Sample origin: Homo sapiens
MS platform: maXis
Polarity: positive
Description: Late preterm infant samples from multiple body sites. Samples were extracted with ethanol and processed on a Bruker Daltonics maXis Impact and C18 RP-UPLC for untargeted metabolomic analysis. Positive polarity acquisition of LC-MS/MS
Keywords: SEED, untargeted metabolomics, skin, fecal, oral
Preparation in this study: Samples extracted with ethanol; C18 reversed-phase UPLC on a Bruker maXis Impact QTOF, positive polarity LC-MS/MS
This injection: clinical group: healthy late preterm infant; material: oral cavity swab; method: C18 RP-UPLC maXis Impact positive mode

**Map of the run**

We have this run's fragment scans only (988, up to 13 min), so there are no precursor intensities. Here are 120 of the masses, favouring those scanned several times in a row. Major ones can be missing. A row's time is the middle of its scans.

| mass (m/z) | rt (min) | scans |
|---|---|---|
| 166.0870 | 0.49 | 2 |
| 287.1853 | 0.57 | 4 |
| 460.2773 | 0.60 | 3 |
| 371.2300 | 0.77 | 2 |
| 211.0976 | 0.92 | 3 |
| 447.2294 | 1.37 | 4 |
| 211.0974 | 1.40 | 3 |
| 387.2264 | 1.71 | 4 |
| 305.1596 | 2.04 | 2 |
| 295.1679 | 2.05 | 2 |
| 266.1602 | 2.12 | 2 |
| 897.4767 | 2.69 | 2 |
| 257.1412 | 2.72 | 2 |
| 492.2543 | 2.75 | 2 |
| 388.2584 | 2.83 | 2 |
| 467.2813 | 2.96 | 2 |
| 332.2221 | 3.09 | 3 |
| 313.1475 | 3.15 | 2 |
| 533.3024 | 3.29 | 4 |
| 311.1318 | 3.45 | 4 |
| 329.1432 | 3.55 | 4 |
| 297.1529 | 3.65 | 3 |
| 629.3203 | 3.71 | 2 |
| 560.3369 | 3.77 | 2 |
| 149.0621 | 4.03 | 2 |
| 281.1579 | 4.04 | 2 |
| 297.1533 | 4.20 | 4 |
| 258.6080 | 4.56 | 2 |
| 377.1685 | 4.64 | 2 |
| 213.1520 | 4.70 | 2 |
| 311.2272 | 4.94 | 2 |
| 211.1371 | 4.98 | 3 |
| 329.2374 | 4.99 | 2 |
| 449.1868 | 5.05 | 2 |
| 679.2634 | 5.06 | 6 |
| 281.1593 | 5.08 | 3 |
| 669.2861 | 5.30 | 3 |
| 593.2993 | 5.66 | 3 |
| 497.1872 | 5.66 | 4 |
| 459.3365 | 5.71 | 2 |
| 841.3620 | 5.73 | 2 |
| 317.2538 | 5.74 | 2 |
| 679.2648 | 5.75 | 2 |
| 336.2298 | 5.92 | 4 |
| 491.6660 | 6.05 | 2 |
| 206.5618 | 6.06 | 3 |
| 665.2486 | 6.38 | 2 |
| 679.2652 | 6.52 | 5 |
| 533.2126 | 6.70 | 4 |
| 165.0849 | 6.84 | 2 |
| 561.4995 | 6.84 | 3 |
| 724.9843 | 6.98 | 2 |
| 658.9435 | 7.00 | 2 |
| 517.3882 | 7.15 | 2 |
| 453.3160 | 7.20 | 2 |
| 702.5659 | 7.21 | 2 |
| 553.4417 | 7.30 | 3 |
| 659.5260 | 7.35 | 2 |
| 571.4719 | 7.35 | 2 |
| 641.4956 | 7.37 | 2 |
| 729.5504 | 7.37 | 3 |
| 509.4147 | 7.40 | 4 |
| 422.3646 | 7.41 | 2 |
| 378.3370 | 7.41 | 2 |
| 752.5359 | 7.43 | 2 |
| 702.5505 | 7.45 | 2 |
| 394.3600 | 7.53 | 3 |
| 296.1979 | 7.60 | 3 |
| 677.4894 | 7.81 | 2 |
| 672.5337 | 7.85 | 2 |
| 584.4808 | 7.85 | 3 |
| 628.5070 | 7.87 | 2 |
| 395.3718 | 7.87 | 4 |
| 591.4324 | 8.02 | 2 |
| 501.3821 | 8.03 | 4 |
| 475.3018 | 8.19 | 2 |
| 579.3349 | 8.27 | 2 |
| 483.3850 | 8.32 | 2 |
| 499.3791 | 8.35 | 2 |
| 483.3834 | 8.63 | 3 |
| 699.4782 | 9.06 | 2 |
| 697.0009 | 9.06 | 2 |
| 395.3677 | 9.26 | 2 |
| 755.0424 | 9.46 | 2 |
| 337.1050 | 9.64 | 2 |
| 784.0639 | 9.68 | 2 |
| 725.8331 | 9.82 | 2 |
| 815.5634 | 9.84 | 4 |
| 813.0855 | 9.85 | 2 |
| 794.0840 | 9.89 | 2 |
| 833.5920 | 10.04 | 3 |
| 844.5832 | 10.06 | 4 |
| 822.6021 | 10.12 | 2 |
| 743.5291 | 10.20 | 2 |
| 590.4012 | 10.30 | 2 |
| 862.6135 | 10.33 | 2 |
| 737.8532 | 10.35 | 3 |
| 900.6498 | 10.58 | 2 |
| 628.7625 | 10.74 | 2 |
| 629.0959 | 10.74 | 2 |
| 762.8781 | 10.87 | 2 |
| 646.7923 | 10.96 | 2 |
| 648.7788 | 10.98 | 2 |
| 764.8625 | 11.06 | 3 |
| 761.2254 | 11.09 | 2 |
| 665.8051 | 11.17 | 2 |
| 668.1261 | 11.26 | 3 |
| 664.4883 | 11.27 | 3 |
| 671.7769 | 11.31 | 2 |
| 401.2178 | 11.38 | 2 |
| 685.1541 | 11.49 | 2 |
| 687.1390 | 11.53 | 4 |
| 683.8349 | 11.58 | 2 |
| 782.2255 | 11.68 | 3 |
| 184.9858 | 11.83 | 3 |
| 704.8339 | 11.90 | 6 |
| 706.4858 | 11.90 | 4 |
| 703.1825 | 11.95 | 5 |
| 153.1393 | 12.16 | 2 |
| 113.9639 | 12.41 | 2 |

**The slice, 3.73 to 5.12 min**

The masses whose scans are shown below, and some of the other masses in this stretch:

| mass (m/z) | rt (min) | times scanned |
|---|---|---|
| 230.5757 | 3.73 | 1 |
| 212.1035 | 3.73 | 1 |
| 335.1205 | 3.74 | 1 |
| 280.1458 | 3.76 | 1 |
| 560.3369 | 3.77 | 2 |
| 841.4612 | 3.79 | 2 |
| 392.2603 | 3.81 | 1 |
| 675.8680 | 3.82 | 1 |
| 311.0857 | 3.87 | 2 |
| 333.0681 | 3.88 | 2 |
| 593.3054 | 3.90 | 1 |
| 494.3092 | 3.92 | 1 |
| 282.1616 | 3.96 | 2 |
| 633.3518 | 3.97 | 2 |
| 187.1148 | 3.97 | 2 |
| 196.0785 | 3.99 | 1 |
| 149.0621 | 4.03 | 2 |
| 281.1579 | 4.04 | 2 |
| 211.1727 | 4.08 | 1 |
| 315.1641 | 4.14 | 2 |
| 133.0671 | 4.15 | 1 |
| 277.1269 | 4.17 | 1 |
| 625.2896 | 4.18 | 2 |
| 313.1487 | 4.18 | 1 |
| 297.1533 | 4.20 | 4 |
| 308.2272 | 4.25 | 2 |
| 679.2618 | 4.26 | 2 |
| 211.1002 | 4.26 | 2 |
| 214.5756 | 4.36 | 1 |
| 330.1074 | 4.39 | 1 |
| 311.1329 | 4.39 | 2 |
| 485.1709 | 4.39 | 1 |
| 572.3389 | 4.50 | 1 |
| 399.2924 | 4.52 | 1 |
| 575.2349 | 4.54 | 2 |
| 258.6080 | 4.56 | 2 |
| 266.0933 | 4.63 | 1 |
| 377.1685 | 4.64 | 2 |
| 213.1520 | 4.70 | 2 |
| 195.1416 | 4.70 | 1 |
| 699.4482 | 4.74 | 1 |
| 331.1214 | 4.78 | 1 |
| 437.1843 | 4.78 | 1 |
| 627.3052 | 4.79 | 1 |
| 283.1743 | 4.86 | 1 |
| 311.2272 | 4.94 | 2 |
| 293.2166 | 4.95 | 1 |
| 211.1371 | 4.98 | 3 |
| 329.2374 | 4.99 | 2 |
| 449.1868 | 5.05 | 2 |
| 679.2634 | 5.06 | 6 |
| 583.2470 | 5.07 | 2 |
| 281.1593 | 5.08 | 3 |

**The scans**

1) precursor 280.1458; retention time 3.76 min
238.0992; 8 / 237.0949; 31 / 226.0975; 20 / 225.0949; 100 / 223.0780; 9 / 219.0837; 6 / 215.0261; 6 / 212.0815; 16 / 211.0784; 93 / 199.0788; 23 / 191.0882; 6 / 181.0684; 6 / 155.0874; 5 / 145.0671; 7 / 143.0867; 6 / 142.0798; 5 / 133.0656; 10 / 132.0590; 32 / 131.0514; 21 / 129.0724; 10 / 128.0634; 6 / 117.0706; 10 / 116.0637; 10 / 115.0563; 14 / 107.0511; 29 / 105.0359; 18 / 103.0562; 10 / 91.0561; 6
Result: Formula candidates: C16H23ClNO+, score 0.15.

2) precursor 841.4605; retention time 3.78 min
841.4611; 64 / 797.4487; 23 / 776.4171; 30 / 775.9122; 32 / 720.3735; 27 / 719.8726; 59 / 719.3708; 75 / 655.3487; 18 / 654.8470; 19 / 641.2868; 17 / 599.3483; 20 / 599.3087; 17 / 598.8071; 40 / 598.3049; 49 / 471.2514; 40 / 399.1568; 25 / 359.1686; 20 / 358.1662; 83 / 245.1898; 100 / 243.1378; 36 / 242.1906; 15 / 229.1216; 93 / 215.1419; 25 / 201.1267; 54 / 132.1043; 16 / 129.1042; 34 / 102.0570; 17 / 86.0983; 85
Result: Low-mass fragments fit 132.1043 C6H14NO2+, 102.0570 C4H8NO2+, 86.0983 C5H12N+. Often a marker: 86.0983 (leucine or isoleucine immonium); isomers are possible.

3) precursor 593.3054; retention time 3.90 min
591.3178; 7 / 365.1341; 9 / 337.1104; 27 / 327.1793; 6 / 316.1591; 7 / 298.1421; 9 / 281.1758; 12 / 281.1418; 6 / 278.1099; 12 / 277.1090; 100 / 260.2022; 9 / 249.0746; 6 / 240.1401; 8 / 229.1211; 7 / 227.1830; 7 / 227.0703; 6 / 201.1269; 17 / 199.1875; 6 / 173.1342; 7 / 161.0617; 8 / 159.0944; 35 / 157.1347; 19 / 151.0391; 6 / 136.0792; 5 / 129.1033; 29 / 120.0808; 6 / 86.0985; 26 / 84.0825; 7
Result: Low-mass fragments fit 86.0985 C5H12N+, 84.0825 C5H10N+. Often a marker: 86.0985 (leucine or isoleucine immonium); isomers are possible.

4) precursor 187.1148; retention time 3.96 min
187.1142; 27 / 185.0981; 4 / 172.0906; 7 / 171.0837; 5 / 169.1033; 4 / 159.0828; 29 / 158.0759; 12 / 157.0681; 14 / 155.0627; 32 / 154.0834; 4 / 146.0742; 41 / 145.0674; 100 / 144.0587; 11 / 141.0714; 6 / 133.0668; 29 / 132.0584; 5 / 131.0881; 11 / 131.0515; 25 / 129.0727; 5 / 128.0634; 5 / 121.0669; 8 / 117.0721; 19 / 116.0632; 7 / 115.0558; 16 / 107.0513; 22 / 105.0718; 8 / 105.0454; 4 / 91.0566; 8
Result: Precursor loses C2H4 to 159.0828, C3H6 to 145.0674, C4H8 to 131.0515.

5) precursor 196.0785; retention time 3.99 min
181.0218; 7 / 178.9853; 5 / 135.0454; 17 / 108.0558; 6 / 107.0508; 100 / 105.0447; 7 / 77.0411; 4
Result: Formula candidates: C10H14NOS+, score 0.41.

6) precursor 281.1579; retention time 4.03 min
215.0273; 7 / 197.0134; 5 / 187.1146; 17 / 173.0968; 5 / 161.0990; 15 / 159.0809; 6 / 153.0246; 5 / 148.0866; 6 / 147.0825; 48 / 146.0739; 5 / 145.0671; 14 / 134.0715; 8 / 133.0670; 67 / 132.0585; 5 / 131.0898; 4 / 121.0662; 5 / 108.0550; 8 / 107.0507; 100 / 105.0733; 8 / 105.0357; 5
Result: Ion formula probably C19H21O2+. Estimated probability 0.70.
Peak formulas, by exact mass:
  105.0357: C7H5O+
  107.0507: C7H7O+
  121.0662: C8H9O+
  133.0670: C9H9O+
  145.0671: C10H9O+
  147.0825: C10H11O+
  159.0809: C11H11O+
  173.0968: C12H13O+
  187.1146: C13H15O+ (C6H6O lost)

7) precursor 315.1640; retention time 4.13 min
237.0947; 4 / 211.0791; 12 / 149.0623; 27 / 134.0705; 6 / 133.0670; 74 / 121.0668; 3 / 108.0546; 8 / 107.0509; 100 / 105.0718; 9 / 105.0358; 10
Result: Tentatively Platyphyllonol, O=C(CCc1ccc(O)cc1)CC(O)CCc1ccc(O)cc1 (C19H22O4, [M+H]+). Estimated probability 0.64.
Peak formulas, by exact mass:
  105.0358: C7H5O+
  105.0718: C8H9+
  107.0509: C7H7O+
  133.0670: C9H9O+
  149.0623: C9H9O2+
Ranked candidates for C19H22O4 [M+H]+:
  Platyphyllonol, O=C(CCc1ccc(O)cc1)CC(O)CCc1ccc(O)cc1, p=0.64
  none of these, p=0.36

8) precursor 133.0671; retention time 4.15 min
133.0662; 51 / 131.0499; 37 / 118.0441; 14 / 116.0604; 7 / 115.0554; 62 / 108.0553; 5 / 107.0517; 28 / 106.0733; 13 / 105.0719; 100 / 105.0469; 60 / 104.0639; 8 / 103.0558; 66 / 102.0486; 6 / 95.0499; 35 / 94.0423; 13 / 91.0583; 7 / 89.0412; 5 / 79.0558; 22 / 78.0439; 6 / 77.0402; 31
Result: Likely formula C9H8O ([M+H]+, ion C9H9O+). Estimated probability 0.82.
Peak formulas, by exact mass:
  77.0402: C6H5+ (C3H4O lost)
  79.0558: C6H7+ (C3H2O lost)
  95.0499: C6H7O+ (C3H2 lost)
  103.0558: C8H7+ (CH2O lost)
  105.0719: C8H9+ (CO lost)
  115.0554: C9H7+ (H2O lost)
  133.0662: C9H9O+ precursor
Ranked candidates for C9H8O [M+H]+:
  cinnamaldehyde, O=CC=Cc1ccccc1, p=0.08
  3,3a-dihydroinden-4-one, O=C1C=CC=C2C=CCC12, p=0.03
  4-prop-2-enylidenecyclohexa-2,5-dien-1-one, C=CC=C1C=CC(=O)C=C1, p=0.03
  none of these, p=0.86

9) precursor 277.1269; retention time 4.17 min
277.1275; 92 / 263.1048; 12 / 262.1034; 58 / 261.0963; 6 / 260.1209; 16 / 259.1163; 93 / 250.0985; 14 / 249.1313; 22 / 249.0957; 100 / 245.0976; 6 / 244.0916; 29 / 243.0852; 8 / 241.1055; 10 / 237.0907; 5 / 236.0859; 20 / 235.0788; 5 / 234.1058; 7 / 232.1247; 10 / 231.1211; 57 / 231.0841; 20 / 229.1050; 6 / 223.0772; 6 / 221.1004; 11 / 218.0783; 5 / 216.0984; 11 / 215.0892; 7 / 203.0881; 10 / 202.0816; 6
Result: Formula candidates: C16H21O2S+, score 0.31. Precursor loses H2O to 259.1163, CO to 249.1313, C2H4 to 249.0957, CH2O2 to 231.1211.

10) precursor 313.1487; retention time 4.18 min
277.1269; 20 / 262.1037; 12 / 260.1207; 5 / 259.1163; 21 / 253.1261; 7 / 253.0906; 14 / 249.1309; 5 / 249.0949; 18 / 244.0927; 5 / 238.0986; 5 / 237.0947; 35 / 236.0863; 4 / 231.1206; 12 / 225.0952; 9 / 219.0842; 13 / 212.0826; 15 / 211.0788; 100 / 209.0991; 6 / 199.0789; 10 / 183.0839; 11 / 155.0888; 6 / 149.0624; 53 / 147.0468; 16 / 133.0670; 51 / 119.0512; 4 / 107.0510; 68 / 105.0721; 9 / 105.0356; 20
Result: Formula candidates: C16H25O4S+, score 0.32. Precursor loses 2 H2O to 277.1269, 3 H2O to 259.1163.

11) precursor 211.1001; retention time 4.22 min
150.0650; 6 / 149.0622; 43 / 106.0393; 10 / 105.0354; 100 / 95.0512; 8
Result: Formula candidates: C8H19O4S+, score 0.30. Low-mass fragments fit 95.0512 C6H7O+.

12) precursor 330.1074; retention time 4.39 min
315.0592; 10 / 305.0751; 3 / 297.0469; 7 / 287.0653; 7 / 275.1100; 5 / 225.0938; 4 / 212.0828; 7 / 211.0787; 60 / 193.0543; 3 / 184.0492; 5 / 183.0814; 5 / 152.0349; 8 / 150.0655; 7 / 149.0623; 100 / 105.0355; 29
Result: Formula candidates: C16H16N3O5+, score 0.10.

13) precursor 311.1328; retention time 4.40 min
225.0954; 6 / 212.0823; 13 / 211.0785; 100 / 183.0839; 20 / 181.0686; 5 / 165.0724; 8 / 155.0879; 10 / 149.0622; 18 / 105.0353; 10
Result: Formula candidates: C16H23O4S+, score 0.53. Top candidate: [M+H]+ of C16H22O4S. Assuming C16H23O4S+: assigned product ions: 225.0954 C12H17O2S+, 183.0839 C10H15OS+, 181.0686 C10H13OS+, 105.0353 C7H5O+.

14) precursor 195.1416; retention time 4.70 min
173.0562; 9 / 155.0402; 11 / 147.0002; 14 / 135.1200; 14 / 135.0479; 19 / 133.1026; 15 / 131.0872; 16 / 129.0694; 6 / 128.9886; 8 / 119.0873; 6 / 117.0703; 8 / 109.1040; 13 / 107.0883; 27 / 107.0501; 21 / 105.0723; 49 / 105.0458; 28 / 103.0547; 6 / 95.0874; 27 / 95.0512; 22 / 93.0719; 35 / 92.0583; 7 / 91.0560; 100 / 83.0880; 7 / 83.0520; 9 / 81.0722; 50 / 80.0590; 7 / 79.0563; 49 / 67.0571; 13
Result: Precursor loses C2H4O2 to 135.1200. Low-mass fragments fit 95.0874 C7H11+, 95.0512 C6H7O+, 93.0719 C7H9+, 81.0722 C6H9+, 79.0563 C6H7+.

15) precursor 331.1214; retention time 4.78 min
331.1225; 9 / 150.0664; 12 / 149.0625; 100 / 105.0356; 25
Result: Likely formula C18H18O6 ([M+H]+, ion C18H19O6+). Some main peaks are unassigned, so the spectrum may be mixed.

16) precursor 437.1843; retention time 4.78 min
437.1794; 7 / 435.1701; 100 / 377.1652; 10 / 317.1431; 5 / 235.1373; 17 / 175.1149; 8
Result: Ion formula probably C20H30NaO9+. This scan alone may not settle the call. Some main peaks are unassigned, so the spectrum may be mixed.

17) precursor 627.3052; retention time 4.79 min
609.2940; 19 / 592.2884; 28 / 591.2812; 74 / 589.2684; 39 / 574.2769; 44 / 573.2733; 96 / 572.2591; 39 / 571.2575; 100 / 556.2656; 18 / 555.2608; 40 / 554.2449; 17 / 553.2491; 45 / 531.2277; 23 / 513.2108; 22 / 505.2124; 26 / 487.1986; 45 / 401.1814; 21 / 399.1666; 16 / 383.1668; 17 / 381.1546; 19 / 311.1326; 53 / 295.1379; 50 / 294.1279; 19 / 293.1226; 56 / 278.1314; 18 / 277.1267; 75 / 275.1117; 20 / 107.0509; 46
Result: Formula candidates: C32H43N4O9+, score 0.10. Precursor loses H2O to 609.2940, 2 H2O to 591.2812, 3 H2O to 573.2733.

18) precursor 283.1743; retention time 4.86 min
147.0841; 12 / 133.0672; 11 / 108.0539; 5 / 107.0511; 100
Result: Formula candidates: C16H27O2S+, score 0.51. Top candidate: [M+H]+ of C16H26O2S. Assuming C16H27O2S+: peaks explained: 147.0841 C7H15OS+, 107.0511 C7H7O+.

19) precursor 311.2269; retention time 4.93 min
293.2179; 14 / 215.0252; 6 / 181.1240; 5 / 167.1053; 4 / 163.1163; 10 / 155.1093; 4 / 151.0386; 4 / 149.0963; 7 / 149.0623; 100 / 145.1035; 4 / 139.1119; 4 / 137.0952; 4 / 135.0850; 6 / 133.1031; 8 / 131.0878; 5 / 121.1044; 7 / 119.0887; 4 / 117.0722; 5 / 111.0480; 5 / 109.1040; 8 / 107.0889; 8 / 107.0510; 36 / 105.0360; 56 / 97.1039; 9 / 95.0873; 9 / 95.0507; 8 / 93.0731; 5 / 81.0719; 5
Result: Precursor loses H2O to 293.2179. Low-mass fragments fit 95.0873 C7H11+, 81.0719 C6H9+.

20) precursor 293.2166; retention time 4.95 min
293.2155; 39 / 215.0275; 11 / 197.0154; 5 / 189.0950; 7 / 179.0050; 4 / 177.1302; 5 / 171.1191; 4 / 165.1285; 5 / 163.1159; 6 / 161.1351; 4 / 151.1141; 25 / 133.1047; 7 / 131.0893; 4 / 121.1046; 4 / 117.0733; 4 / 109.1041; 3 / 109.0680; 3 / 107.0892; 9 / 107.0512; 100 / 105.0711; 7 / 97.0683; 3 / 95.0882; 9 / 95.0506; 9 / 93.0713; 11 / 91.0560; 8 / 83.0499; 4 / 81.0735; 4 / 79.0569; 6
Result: Low-mass fragments fit 151.1141 C10H15O+, 93.0713 C7H9+.

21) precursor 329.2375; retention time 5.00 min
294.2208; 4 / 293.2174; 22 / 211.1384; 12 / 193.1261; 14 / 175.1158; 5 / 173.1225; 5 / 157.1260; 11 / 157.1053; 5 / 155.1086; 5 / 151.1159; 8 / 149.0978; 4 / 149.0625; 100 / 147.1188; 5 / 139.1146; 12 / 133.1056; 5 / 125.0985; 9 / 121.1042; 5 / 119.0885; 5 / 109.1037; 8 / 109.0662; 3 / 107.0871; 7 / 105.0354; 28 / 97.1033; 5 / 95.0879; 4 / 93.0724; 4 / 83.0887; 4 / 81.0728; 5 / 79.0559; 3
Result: Precursor loses 2 H2O to 293.2174. Low-mass fragments fit 125.0985 C8H13O+, 107.0871 C8H11+.

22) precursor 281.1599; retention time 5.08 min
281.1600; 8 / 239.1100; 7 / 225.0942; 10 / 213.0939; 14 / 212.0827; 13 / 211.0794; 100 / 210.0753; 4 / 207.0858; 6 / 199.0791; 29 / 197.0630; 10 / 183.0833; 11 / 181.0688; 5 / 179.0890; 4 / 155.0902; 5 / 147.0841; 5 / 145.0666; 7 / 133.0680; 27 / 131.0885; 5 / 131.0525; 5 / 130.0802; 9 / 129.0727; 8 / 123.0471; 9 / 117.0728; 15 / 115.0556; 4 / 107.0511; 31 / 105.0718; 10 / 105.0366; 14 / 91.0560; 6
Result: Formula candidates: C16H25O2S+, score 0.21.

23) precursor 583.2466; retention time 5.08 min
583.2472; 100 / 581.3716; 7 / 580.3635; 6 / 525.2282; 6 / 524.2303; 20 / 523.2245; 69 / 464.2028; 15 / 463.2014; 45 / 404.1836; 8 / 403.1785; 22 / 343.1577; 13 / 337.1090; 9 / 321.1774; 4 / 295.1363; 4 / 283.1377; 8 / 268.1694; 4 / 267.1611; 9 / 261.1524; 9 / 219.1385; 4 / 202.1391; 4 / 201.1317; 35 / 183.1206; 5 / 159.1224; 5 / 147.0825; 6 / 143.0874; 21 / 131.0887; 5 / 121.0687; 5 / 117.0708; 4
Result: Ion formula probably C28H39O13+. This scan alone may not settle the call. Estimated probability 0.70.
Peak formulas, by exact mass:
  117.0708: C9H9+
  143.0874: C11H11+
  147.0825: C10H11O+
  219.1385: C14H19O2+
  261.1524: C16H21O3+
  267.1611: C15H23O4+
  295.1363: C19H19O3+
  403.1785: C22H27O7+
  463.2014: C24H31O9+
  523.2245: C26H35O11+ (C2H4O2 lost)
  583.2472: C28H39O13+ precursor

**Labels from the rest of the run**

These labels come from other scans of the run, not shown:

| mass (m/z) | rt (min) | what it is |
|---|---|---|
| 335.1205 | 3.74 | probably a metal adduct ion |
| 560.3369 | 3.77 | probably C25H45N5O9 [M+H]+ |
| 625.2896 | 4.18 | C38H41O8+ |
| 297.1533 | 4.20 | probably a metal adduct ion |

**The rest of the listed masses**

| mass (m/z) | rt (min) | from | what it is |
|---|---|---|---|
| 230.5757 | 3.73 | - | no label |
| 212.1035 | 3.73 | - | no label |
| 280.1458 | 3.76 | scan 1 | no label |
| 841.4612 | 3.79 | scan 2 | no label |
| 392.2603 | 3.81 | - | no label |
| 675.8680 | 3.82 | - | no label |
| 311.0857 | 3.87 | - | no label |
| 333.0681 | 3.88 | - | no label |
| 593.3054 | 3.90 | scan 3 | no label |
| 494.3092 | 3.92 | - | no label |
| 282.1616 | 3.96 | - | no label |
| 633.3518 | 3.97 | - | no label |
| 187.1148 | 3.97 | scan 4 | no label |
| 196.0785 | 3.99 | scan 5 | no label |
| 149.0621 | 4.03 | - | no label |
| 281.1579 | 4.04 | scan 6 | tentatively C19H21O2+ |
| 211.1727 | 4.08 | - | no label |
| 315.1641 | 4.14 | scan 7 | tentatively Platyphyllonol, C19H22O4 [M+H]+ |
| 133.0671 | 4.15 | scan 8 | probably C9H8O [M+H]+ |
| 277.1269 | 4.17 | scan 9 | no label |
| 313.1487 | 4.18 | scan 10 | no label |
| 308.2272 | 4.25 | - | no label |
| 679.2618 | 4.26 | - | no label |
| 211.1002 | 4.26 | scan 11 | no label |
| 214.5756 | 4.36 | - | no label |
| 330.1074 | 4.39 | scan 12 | no label |
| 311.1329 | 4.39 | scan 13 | no label |
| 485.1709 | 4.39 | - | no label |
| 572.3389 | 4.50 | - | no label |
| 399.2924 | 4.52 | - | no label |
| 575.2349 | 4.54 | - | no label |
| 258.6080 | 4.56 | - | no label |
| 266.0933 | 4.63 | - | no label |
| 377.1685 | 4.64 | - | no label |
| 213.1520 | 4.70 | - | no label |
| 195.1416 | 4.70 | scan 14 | no label |
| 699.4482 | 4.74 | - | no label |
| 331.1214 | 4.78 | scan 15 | probably C18H18O6 [M+H]+ (the spectrum may be mixed) |
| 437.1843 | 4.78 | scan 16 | tentatively C20H30NaO9+ (the spectrum may be mixed) |
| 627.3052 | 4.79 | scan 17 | no label |
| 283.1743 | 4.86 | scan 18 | no label |
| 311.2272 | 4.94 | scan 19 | no label |
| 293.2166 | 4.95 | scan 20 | no label |
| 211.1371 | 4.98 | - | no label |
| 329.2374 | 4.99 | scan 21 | no label |
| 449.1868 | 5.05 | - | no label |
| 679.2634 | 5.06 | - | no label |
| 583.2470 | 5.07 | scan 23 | tentatively C28H39O13+ |
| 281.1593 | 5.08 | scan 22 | no label |